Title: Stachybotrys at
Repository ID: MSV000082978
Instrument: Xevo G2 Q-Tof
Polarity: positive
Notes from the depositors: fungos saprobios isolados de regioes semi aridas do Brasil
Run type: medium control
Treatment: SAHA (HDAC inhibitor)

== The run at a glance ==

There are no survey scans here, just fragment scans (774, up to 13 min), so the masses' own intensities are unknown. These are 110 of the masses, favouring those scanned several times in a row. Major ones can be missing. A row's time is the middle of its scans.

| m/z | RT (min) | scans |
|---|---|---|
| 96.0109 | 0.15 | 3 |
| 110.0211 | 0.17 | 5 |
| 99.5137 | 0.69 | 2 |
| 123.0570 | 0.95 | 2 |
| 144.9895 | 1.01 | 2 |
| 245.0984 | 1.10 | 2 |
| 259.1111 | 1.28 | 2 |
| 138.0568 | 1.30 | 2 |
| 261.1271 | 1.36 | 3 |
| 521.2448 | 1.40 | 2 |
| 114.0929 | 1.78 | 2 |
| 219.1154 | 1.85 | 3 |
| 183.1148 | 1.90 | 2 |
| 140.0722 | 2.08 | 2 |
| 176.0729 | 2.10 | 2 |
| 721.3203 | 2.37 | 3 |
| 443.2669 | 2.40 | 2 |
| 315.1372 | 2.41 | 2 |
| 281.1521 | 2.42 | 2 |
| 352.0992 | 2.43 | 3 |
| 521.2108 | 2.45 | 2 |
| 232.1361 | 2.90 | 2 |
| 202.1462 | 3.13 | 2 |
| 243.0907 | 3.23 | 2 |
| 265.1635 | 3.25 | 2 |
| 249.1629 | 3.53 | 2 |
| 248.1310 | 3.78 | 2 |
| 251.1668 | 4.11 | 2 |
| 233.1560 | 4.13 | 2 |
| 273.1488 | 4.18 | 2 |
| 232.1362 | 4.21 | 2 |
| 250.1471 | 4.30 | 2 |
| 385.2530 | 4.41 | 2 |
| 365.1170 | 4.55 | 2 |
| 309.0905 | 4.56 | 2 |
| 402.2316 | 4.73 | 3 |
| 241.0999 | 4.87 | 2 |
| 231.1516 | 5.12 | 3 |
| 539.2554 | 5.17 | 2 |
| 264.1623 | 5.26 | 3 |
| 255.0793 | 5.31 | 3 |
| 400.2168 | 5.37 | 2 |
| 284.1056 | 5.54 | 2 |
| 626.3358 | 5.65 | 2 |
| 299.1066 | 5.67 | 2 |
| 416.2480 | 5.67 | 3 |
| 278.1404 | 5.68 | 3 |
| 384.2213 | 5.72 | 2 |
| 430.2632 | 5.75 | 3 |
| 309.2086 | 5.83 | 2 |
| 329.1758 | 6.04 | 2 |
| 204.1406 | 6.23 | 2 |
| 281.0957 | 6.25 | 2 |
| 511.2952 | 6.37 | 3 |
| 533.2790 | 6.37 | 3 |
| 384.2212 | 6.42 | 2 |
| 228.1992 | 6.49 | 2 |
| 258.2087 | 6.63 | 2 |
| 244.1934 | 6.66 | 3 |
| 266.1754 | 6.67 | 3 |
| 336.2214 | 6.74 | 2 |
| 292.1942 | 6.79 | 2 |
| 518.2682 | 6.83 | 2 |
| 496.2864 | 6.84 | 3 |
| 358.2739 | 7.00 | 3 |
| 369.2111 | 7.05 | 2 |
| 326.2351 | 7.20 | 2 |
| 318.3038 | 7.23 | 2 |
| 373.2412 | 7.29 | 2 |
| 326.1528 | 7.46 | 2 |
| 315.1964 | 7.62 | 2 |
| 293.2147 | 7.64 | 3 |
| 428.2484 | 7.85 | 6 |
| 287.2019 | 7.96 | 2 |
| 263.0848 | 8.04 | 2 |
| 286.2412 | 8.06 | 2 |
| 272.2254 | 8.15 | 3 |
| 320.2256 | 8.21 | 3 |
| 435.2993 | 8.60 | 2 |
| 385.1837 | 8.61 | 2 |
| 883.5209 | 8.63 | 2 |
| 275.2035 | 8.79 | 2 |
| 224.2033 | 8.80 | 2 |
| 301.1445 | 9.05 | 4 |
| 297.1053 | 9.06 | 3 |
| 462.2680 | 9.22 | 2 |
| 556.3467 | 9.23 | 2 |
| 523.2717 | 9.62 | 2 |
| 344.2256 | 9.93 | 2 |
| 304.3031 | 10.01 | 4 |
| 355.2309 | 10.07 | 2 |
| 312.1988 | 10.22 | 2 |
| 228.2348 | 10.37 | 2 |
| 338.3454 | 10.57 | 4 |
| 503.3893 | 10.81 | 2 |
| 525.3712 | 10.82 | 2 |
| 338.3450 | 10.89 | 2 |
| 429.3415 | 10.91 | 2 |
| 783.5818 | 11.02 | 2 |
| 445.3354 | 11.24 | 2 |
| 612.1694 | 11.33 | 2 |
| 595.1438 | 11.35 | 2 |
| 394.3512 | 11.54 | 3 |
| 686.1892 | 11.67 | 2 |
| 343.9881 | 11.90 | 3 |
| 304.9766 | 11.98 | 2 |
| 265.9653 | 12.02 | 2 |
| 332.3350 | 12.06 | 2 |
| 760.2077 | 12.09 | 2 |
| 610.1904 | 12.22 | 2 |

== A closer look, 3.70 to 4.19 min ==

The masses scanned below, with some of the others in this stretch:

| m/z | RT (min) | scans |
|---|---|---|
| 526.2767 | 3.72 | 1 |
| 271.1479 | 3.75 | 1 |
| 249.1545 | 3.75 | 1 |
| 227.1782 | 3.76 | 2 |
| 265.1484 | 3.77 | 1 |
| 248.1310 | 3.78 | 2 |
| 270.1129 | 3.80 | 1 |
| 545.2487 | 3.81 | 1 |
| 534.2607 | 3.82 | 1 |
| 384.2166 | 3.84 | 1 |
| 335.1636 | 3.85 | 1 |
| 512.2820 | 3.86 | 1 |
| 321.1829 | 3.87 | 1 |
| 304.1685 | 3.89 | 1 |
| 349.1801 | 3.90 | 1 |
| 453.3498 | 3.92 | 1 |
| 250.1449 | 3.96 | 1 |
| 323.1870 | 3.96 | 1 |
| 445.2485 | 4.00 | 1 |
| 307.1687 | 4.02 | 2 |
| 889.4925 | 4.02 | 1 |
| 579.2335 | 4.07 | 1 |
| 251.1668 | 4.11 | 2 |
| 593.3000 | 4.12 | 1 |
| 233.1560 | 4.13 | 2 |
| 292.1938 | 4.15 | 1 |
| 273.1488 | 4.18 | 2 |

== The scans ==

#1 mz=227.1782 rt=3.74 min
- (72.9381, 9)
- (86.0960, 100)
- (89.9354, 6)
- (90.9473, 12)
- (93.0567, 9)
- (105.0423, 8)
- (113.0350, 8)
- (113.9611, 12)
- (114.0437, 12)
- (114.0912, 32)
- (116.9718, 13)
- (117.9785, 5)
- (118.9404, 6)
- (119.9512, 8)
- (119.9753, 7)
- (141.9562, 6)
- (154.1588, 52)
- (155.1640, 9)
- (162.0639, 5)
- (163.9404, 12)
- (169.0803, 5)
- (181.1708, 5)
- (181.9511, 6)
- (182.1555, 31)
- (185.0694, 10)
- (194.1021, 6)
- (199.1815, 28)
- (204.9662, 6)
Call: The ion is C12H23N2O2+.
Possible structures (probability): Cyclo(L-leucyl-leucyl), CC(C)CC1NC(=O)C(CC(C)C)NC1=O as [M+H]+ 12%; Cyclo-(Leu-Ile), CCC(C)C1N=C(O)C(CC(C)C)N=C1O as [M+H]+ 11%; Leucylleucine, CC(C)CC(N)C(=O)NC(CC(C)C)C(=O)O as [M+H-H2O]+ 8%; none of these 69%
Peak formulas, by exact mass: 86.0960: C5H12N+; 113.0350: C4H5N2O2+; 114.0912: C6H12NO+; 154.1588: C10H20N+ (C2H3NO2 lost); 181.1708: C11H21N2+ (CH2O2 lost); 199.1815: C11H23N2O+ (CO lost)

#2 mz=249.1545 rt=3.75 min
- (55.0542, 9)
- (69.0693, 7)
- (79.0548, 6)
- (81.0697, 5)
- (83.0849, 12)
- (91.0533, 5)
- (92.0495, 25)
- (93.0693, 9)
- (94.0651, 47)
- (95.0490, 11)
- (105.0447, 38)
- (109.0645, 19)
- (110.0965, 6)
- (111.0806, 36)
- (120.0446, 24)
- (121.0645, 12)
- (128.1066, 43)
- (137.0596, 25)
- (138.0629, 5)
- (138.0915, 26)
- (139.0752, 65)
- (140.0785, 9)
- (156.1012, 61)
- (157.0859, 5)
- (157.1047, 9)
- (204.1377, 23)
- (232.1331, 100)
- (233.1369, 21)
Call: Unassigned.

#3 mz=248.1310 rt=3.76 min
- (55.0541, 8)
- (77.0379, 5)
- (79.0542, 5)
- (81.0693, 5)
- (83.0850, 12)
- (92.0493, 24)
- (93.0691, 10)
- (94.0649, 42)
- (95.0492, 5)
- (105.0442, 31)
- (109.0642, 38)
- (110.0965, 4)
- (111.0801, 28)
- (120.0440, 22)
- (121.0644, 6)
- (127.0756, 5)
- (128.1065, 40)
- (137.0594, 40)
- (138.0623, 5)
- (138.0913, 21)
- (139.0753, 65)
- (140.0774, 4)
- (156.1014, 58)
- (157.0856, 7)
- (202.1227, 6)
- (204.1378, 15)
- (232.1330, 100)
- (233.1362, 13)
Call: Ion C14H18NO3+, likely [M+H]+ of C14H17NO3; structure open.
Peak formulas, by exact mass: 55.0541: C4H7+; 77.0379: C6H5+; 79.0542: C6H7+; 81.0693: C6H9+; 83.0850: C6H11+; 92.0493: C6H6N+; 93.0691: C7H9+; 94.0649: C6H8N+; 95.0492: C6H7O+; 109.0642: C7H9O+; 110.0965: C7H12N+; 111.0801: C7H11O+; 120.0440: C7H6NO+; 121.0644: C8H9O+; 127.0756: C7H11O2+; 128.1065: C7H14NO+; 137.0594: C8H9O2+; 138.0913: C8H12NO+; 139.0753: C8H11O2+; 156.1014: C8H14NO2+ (C6H4O lost); 157.0856: C8H13O3+ (C6H5N lost); 202.1227: C13H16NO+ (CH2O2 lost); 204.1378: C13H18NO+ (CO2 lost)

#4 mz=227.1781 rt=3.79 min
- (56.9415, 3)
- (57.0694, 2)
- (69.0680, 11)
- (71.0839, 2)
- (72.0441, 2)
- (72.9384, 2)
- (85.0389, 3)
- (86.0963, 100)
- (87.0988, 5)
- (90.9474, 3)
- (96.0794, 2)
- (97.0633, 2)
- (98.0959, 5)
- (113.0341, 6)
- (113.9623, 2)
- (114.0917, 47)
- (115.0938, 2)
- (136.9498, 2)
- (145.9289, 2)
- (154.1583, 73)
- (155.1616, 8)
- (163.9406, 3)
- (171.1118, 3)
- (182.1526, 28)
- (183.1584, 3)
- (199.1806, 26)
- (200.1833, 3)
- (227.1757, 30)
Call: The ion is C12H23N2O2+.
Peak formulas, by exact mass: 86.0963: C5H12N+; 98.0959: C6H12N+; 113.0341: C4H5N2O2+; 114.0917: C6H12NO+; 154.1583: C10H20N+ (C2H3NO2 lost); 182.1526: C11H20NO+ (CH3NO lost); 199.1806: C11H23N2O+ (CO lost); 227.1757: precursor

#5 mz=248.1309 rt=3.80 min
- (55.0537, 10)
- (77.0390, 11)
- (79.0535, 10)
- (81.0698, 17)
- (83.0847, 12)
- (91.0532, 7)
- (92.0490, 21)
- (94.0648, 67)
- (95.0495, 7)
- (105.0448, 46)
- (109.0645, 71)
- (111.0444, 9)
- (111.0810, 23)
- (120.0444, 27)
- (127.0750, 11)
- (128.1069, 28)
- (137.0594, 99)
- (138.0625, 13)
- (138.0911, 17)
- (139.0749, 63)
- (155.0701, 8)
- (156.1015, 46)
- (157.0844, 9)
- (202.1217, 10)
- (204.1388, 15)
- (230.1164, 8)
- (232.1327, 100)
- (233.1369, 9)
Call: The ion is C14H18NO3+.
Peak formulas, by exact mass: 55.0537: C4H7+; 77.0390: C6H5+; 79.0535: C6H7+; 81.0698: C6H9+; 83.0847: C6H11+; 91.0532: C7H7+; 92.0490: C6H6N+; 94.0648: C6H8N+; 95.0495: C6H7O+; 109.0645: C7H9O+; 111.0444: C6H7O2+; 111.0810: C7H11O+; 120.0444: C7H6NO+; 127.0750: C7H11O2+; 128.1069: C7H14NO+; 137.0594: C8H9O2+; 138.0911: C8H12NO+; 139.0749: C8H11O2+; 155.0701: C8H11O3+ (C6H7N lost); 156.1015: C8H14NO2+ (C6H4O lost); 202.1217: C13H16NO+ (CH2O2 lost); 204.1388: C13H18NO+ (CO2 lost); 230.1164: C14H16NO2+ (H2O lost)

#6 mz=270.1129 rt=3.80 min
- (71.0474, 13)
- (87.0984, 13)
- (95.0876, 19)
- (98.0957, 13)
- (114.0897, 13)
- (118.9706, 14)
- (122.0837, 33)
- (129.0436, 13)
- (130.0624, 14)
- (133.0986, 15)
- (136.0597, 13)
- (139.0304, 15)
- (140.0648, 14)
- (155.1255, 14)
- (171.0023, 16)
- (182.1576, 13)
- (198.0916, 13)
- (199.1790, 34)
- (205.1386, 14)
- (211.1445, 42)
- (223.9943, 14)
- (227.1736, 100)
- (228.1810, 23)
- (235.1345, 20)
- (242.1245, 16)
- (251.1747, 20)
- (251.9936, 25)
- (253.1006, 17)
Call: Elutes with scan 3, and the two masses fit one molecule, C14H17NO3, as [M+H]+ there and [M+Na]+ here. The ion is then C14H17NNaO3+.

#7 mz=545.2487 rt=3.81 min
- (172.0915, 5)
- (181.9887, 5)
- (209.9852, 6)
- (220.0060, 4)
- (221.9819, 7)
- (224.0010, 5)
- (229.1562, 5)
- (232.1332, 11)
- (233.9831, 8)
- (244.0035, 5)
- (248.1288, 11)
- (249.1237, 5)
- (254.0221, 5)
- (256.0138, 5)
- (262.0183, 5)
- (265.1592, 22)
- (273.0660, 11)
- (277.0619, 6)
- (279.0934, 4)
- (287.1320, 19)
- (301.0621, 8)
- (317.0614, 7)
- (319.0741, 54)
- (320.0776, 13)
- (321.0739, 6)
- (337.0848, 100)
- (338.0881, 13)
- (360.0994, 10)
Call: C32H34FN2O5+ fits the precursor's mass; [M+H]+ of C32H33FN2O5. Structure not assigned.
Peak formulas, by exact mass: 279.0934: C17H12FN2O+; 287.1320: C17H18FNO2+•; 317.0614: C20H10FO3+; 319.0741: C20H12FO3+; 321.0739: C19H13O5+

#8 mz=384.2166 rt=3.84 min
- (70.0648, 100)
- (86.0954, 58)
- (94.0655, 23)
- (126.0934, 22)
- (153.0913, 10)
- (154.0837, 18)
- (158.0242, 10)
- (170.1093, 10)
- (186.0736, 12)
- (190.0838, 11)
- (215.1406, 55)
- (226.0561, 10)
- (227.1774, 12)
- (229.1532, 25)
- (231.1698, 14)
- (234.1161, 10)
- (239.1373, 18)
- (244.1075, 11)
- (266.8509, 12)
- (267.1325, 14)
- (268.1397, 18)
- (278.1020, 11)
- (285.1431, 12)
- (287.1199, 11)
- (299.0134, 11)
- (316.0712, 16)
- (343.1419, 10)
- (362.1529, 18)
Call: Ion formula probably C18H30N3O6+.
Peak formulas, by exact mass: 70.0648: C4H8N+; 86.0954: C5H12N+; 94.0655: C6H8N+; 153.0913: C9H13O2+; 170.1093: C13H14+•; 215.1406: C13H17N3+•; 227.1774: C17H23+; 229.1532: C11H21N2O3+; 231.1698: C11H23N2O3+; 234.1161: C16H14N2+•; 239.1373: C12H19N2O3+; 244.1075: C15H16O3+•; 267.1325: C13H19N2O4+; 268.1397: C13H20N2O4+•; 285.1431: C13H21N2O5+ (C5H9NO lost)

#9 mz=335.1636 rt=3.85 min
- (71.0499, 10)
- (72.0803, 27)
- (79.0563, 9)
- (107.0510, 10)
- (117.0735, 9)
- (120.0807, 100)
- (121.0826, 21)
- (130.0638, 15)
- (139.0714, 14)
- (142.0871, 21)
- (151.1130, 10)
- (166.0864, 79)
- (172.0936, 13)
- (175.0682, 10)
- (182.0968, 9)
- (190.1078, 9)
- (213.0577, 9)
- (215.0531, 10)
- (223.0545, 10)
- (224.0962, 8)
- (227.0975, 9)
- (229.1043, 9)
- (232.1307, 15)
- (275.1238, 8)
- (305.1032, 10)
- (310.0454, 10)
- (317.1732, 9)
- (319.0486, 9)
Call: Ion C17H23N2O5+, likely [M+H]+ of C17H22N2O5; structure open.
Peak formulas, by exact mass: 71.0499: C4H7O+; 72.0803: C4H10N+; 120.0807: C8H10N+; 130.0638: C9H8N+; 139.0714: C3H11N2O4+; 166.0864: C9H12NO2+; 182.0968: C13H12N+; 190.1078: C8H16NO4+

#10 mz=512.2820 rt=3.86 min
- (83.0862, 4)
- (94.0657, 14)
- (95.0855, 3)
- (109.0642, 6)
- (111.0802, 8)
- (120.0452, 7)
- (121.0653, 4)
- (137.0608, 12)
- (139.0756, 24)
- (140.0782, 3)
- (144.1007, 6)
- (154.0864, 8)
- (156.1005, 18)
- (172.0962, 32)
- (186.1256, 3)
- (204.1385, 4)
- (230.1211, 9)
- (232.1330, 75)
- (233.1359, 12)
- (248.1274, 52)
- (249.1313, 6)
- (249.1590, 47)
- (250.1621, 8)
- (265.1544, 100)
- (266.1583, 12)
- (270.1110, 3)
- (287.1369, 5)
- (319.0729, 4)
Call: Elutes with scan 3, and together they fit one molecule, C14H17NO3, as [M+H]+ there and [2M+NH4]+ here. From this scan alone: Small ions: 154.0864 C8H12NO2+, 94.0657 C6H8N+.

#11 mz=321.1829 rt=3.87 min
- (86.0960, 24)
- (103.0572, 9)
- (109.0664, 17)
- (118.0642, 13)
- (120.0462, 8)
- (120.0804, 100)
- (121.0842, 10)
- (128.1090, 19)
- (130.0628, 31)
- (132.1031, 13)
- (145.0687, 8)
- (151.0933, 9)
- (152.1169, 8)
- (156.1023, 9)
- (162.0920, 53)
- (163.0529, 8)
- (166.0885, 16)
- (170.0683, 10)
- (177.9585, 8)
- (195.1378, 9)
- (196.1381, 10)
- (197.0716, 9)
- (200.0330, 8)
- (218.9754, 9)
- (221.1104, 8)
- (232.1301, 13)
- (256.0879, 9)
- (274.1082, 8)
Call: Ion C17H25N2O4+, likely [M+H]+ of C17H24N2O4; structure open. Likely class: Carboxylic acids and derivatives.
Possible structures for C17H24N2O4 [M+H]+ (probability): CC(=O)NC(Cc1ccccc1)C(=O)NC(CC(C)C)C(=O)O 20%; CC(=O)NC(CC(C)C)C(=O)NC(Cc1ccccc1)C(=O)O 12%; 2-[[(2S)-2-acetamido-3-phenylpropanoyl]amino]hexanoic acid, CCCCC(NC(=O)C(Cc1ccccc1)NC(C)=O)C(=O)O 7%; COC(=O)C(NC(=O)C(Cc1ccccc1)NC(C)=O)C(C)C 4%; CCC(C)C(NC(=O)C(Cc1ccccc1)NC(C)=O)C(=O)O (in silico) 3%; none of these 54%
Peak formulas, by exact mass: 86.0960: C5H12N+; 118.0642: C8H8N+; 120.0804: C8H10N+; 156.1023: C8H14NO2+; 162.0920: C10H12NO+; 163.0529: C13H7+; 195.1378: C12H19O2+

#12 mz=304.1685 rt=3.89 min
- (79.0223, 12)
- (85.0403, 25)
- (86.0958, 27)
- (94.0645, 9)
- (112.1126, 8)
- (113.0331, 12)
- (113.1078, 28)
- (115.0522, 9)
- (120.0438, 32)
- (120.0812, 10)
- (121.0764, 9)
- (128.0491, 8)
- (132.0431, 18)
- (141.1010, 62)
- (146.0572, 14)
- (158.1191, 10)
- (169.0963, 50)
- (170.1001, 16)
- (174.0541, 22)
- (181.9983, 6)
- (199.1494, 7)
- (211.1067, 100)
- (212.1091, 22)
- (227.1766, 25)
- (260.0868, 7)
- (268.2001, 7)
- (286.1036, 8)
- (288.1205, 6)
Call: Ion C16H22N3O3+, likely [M+H]+ of C16H21N3O3; structure open. This scan alone may not settle the call.
Possible structures for C16H21N3O3 [M+H]+ (probability): CC(C)CC1NC(=O)C(CC(=O)Nc2ccccc2)NC1=O (in silico) 15%; none of these 85%
Peak formulas, by exact mass: 85.0403: C3H5N2O+; 86.0958: C5H12N+; 94.0645: C6H8N+; 112.1126: C7H14N+; 113.1078: C6H13N2+; 120.0438: C7H6NO+; 120.0812: C8H10N+; 121.0764: C7H9N2+; 128.0491: C9H6N+; 132.0431: C8H6NO+; 141.1010: C7H13N2O+; 169.0963: C8H13N2O2+; 174.0541: C10H8NO2+; 211.1067: C10H15N2O3+ (C6H7N lost)

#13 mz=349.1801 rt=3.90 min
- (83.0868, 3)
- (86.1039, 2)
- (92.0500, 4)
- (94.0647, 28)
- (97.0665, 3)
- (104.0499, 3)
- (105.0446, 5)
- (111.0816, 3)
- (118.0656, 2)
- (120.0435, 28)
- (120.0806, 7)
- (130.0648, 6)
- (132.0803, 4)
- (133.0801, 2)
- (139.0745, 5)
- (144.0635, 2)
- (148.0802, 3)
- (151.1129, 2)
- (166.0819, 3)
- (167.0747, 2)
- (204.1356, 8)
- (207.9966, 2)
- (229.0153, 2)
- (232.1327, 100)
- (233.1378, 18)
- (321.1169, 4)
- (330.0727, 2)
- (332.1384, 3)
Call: Small ions: 130.0648 C9H8N+, 120.0806 C8H10N+, 105.0446 C6H5N2+, 94.0647 C6H8N+. Formula candidates: C19H21N6O+, score 0.21.

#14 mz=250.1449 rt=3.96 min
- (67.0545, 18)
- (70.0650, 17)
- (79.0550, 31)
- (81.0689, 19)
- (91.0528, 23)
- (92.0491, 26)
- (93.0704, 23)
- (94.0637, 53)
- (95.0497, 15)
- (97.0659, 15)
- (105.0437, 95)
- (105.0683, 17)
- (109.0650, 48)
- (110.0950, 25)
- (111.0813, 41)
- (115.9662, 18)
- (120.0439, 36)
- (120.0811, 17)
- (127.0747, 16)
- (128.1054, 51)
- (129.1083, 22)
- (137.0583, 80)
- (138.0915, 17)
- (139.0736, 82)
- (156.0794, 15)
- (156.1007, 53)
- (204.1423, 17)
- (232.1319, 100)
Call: Ion formula probably C14H20NO3+.
Peak formulas, by exact mass: 67.0545: C5H7+; 70.0650: C4H8N+; 79.0550: C6H7+; 81.0689: C6H9+; 92.0491: C6H6N+; 93.0704: C7H9+; 95.0497: C6H7O+; 109.0650: C7H9O+; 111.0813: C7H11O+; 120.0439: C7H6NO+; 120.0811: C8H10N+; 127.0747: C7H11O2+; 137.0583: C8H9O2+; 138.0915: C8H12NO+; 156.0794: C11H10N+; 156.1007: C8H14NO2+ (C6H6O lost); 232.1319: C14H18NO2+ (H2O lost)

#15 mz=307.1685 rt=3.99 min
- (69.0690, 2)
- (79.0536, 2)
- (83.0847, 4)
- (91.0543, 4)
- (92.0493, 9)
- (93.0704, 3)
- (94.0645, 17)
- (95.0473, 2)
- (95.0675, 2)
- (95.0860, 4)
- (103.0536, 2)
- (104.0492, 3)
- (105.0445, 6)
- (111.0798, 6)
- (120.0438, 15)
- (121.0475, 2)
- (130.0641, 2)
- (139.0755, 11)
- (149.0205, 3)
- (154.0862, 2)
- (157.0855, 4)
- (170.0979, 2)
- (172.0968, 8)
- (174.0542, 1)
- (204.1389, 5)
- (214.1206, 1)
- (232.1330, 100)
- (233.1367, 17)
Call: Tentatively [(8-anilino-8-oxooctanoyl)amino] acetate, CC(=O)ONC(=O)CCCCCCC(=O)Nc1ccccc1 or a related isomer (C16H22N2O4, [M+H]+).
Possible structures for C16H22N2O4 [M+H]+ (probability): [(8-anilino-8-oxooctanoyl)amino] acetate, CC(=O)ONC(=O)CCCCCCC(=O)Nc1ccccc1 12%; O=C(O)CNC(=O)CCCCCCC(=O)Nc1ccccc1 (in silico) 3%; none of these 85%
Peak formulas, by exact mass: 92.0493: C6H6N+; 94.0645: C6H8N+; 105.0445: C6H5N2+; 111.0798: C7H11O+; 120.0438: C7H6NO+; 139.0755: C8H11O2+; 172.0968: C8H14NO3+; 204.1389: C13H18NO+; 232.1330: C14H18NO2+ (C2H5NO2 lost)

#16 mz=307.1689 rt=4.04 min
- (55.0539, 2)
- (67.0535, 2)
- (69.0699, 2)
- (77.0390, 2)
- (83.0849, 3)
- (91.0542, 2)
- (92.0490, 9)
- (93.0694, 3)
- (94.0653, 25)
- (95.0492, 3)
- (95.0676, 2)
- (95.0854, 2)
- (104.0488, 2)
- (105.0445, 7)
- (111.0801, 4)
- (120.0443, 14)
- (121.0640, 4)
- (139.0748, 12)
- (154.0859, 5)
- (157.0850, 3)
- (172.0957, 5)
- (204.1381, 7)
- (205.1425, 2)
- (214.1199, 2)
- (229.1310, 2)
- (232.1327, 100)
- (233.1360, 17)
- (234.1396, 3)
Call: Tentatively [(8-anilino-8-oxooctanoyl)amino] acetate, CC(=O)ONC(=O)CCCCCCC(=O)Nc1ccccc1 or a related isomer (C16H22N2O4, [M+H]+).
Possible structures for C16H22N2O4 [M+H]+ (probability): [(8-anilino-8-oxooctanoyl)amino] acetate, CC(=O)ONC(=O)CCCCCCC(=O)Nc1ccccc1 12%; O=C(O)CNC(=O)CCCCCCC(=O)Nc1ccccc1 (in silico) 3%; none of these 85%
Peak formulas, by exact mass: 92.0490: C6H6N+; 94.0653: C6H8N+; 105.0445: C6H5N2+; 111.0801: C7H11O+; 120.0443: C7H6NO+; 121.0640: C8H9O+; 139.0748: C8H11O2+; 154.0859: C8H12NO2+; 172.0957: C8H14NO3+; 204.1381: C13H18NO+; 232.1327: C14H18NO2+ (C2H5NO2 lost)

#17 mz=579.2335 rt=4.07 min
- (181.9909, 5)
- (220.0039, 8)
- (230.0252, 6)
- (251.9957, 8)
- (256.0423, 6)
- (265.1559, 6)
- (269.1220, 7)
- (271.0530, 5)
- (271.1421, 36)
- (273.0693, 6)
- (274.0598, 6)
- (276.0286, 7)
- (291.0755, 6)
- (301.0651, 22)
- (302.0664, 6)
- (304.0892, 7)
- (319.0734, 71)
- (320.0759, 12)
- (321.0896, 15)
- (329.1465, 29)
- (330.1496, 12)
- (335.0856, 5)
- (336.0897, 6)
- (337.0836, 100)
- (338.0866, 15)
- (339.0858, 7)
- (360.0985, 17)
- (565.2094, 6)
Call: Formula only (level 4): C32H32F2N2O6, [M+H]+.
Peak formulas, by exact mass: 335.0856: C21H13F2O2+; 565.2094: C31H31F2N2O6+ (CH2 lost)

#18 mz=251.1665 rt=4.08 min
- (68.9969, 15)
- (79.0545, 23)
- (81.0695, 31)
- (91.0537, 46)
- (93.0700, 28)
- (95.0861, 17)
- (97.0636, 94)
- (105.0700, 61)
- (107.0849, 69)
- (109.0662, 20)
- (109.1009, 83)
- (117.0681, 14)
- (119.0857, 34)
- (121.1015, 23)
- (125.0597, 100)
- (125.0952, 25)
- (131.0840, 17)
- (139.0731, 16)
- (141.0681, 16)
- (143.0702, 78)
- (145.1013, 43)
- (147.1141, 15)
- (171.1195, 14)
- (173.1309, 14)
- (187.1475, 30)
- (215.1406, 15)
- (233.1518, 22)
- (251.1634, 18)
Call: The ion is C15H23O3+.
Peak formulas, by exact mass: 68.9969: C3HO2+; 79.0545: C6H7+; 81.0695: C6H9+; 91.0537: C7H7+; 93.0700: C7H9+; 95.0861: C7H11+; 97.0636: C6H9O+; 105.0700: C8H9+; 107.0849: C8H11+; 109.1009: C8H13+; 119.0857: C9H11+; 121.1015: C9H13+; 125.0597: C7H9O2+; 125.0952: C8H13O+; 143.0702: C7H11O3+; 145.1013: C11H13+; 173.1309: C13H17+ (C2H6O3 lost); 187.1475: C14H19+ (CH2O2 + H2O lost); 233.1518: C15H21O2+ (H2O lost); 251.1634: precursor

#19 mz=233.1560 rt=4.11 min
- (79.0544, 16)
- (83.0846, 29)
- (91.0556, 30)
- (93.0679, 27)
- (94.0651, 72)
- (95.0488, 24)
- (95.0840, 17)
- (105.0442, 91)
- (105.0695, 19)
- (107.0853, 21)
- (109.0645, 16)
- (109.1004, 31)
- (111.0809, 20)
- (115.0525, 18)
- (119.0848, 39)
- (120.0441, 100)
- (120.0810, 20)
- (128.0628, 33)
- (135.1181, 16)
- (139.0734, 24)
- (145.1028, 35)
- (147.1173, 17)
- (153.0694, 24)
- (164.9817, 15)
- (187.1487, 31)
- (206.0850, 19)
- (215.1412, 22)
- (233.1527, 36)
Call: Neutral losses: CH2O2 to 187.1487. Small ions: 147.1173 C11H15+, 111.0809 C7H11O+, 83.0846 C6H11+.

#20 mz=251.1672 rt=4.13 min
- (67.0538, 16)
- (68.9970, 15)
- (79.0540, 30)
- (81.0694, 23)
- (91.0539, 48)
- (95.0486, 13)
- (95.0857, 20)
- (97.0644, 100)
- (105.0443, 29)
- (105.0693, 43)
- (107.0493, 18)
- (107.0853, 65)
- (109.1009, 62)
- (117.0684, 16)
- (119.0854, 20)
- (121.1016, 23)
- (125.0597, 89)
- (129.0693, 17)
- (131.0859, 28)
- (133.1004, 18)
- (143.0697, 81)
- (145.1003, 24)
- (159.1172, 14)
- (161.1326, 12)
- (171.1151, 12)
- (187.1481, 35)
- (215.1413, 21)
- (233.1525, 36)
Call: The ion is C15H23O3+.
Peak formulas, by exact mass: 67.0538: C5H7+; 68.9970: C3HO2+; 79.0540: C6H7+; 81.0694: C6H9+; 91.0539: C7H7+; 95.0486: C6H7O+; 95.0857: C7H11+; 97.0644: C6H9O+; 105.0693: C8H9+; 107.0493: C7H7O+; 107.0853: C8H11+; 109.1009: C8H13+; 119.0854: C9H11+; 121.1016: C9H13+; 125.0597: C7H9O2+; 129.0693: C10H9+; 131.0859: C10H11+; 133.1004: C10H13+; 143.0697: C7H11O3+; 145.1003: C11H13+; 159.1172: C12H15+ (C3H8O3 lost); 161.1326: C12H17+ (C3H6O3 lost); 187.1481: C14H19+ (CH2O2 + H2O lost); 215.1413: C15H19O+ (2 H2O lost); 233.1525: C15H21O2+ (H2O lost)

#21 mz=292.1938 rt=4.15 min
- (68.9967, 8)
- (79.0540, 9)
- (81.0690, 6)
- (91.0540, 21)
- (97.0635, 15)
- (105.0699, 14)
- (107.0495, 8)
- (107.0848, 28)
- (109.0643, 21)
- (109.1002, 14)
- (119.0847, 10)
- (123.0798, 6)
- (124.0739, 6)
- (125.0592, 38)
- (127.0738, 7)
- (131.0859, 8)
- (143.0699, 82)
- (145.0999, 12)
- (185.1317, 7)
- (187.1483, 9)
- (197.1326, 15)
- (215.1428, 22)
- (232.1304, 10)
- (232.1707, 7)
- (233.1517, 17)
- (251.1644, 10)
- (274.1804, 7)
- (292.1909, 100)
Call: The ion is C17H26NO3+.
Peak formulas, by exact mass: 68.9967: C3HO2+; 79.0540: C6H7+; 81.0690: C6H9+; 91.0540: C7H7+; 97.0635: C6H9O+; 105.0699: C8H9+; 107.0495: C7H7O+; 107.0848: C8H11+; 109.0643: C7H9O+; 109.1002: C8H13+; 119.0847: C9H11+; 123.0798: C8H11O+; 125.0592: C7H9O2+; 131.0859: C10H11+; 143.0699: C7H11O3+; 145.0999: C11H13+; 185.1317: C14H17+; 187.1483: C14H19+; 197.1326: C15H17+; 215.1428: C15H19O+ (C2H7NO2 lost); 233.1517: C15H21O2+ (C2H5NO lost); 251.1644: C15H23O3+ (C2H3N lost); 274.1804: C17H24NO2+ (H2O lost); 292.1909: precursor

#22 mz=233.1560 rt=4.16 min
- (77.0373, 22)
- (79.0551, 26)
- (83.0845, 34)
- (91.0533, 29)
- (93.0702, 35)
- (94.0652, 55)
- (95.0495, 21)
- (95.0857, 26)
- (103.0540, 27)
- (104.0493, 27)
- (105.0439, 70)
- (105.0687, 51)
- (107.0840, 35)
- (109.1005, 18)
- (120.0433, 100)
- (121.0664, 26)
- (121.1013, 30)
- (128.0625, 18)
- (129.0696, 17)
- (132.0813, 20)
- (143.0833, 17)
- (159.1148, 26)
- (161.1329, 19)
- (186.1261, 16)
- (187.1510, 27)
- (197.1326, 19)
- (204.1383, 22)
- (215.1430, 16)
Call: Neutral losses: H2O to 215.1430, 2 H2O to 197.1326. Small ions: 161.1329 C12H17+, 83.0845 C6H11+, 79.0551 C6H7+.

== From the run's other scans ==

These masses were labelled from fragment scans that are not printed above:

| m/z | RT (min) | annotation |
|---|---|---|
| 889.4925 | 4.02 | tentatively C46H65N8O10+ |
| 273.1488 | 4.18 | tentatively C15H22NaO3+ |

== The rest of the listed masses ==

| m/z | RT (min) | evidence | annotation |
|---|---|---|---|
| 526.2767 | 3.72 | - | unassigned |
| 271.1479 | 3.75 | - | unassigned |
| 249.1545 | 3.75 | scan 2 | unassigned |
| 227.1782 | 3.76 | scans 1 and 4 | C12H23N2O2+ |
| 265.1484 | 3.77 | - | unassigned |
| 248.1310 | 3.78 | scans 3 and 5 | probably C14H17NO3 [M+H]+ |
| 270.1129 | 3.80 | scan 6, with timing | probably [M+Na]+ of the molecule that gives 248.1310 (C14H17NO3) |
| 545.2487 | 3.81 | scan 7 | probably C32H33FN2O5 [M+H]+ |
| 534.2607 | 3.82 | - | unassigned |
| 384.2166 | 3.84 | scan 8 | tentatively C18H30N3O6+ |
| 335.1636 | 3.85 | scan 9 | probably C17H22N2O5 [M+H]+ |
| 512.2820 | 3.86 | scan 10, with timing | probably [2M+NH4]+ of the molecule that gives 248.1310 (C14H17NO3) |
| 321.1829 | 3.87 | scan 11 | probably C17H24N2O4 [M+H]+ |
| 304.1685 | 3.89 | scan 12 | probably C16H21N3O3 [M+H]+ |
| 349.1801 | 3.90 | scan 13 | unassigned |
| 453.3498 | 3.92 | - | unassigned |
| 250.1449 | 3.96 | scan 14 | tentatively C14H20NO3+ |
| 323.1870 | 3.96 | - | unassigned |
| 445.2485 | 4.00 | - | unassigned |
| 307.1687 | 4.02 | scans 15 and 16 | tentatively [(8-anilino-8-oxooctanoyl)amino] acetate or an isomer, C16H22N2O4 [M+H]+ |
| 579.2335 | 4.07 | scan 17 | probably C32H32F2N2O6 [M+H]+ |
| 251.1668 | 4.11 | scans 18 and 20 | C15H23O3+ |
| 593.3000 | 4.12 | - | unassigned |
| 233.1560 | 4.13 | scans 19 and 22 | unassigned |
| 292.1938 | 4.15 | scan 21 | C17H26NO3+ |

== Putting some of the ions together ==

- At 3.78 min, 3 masses probably come from one molecule, C14H17NO3: 248.1310 [M+H]+, 270.1129 [M+Na]+ and 512.2820 [2M+NH4]+.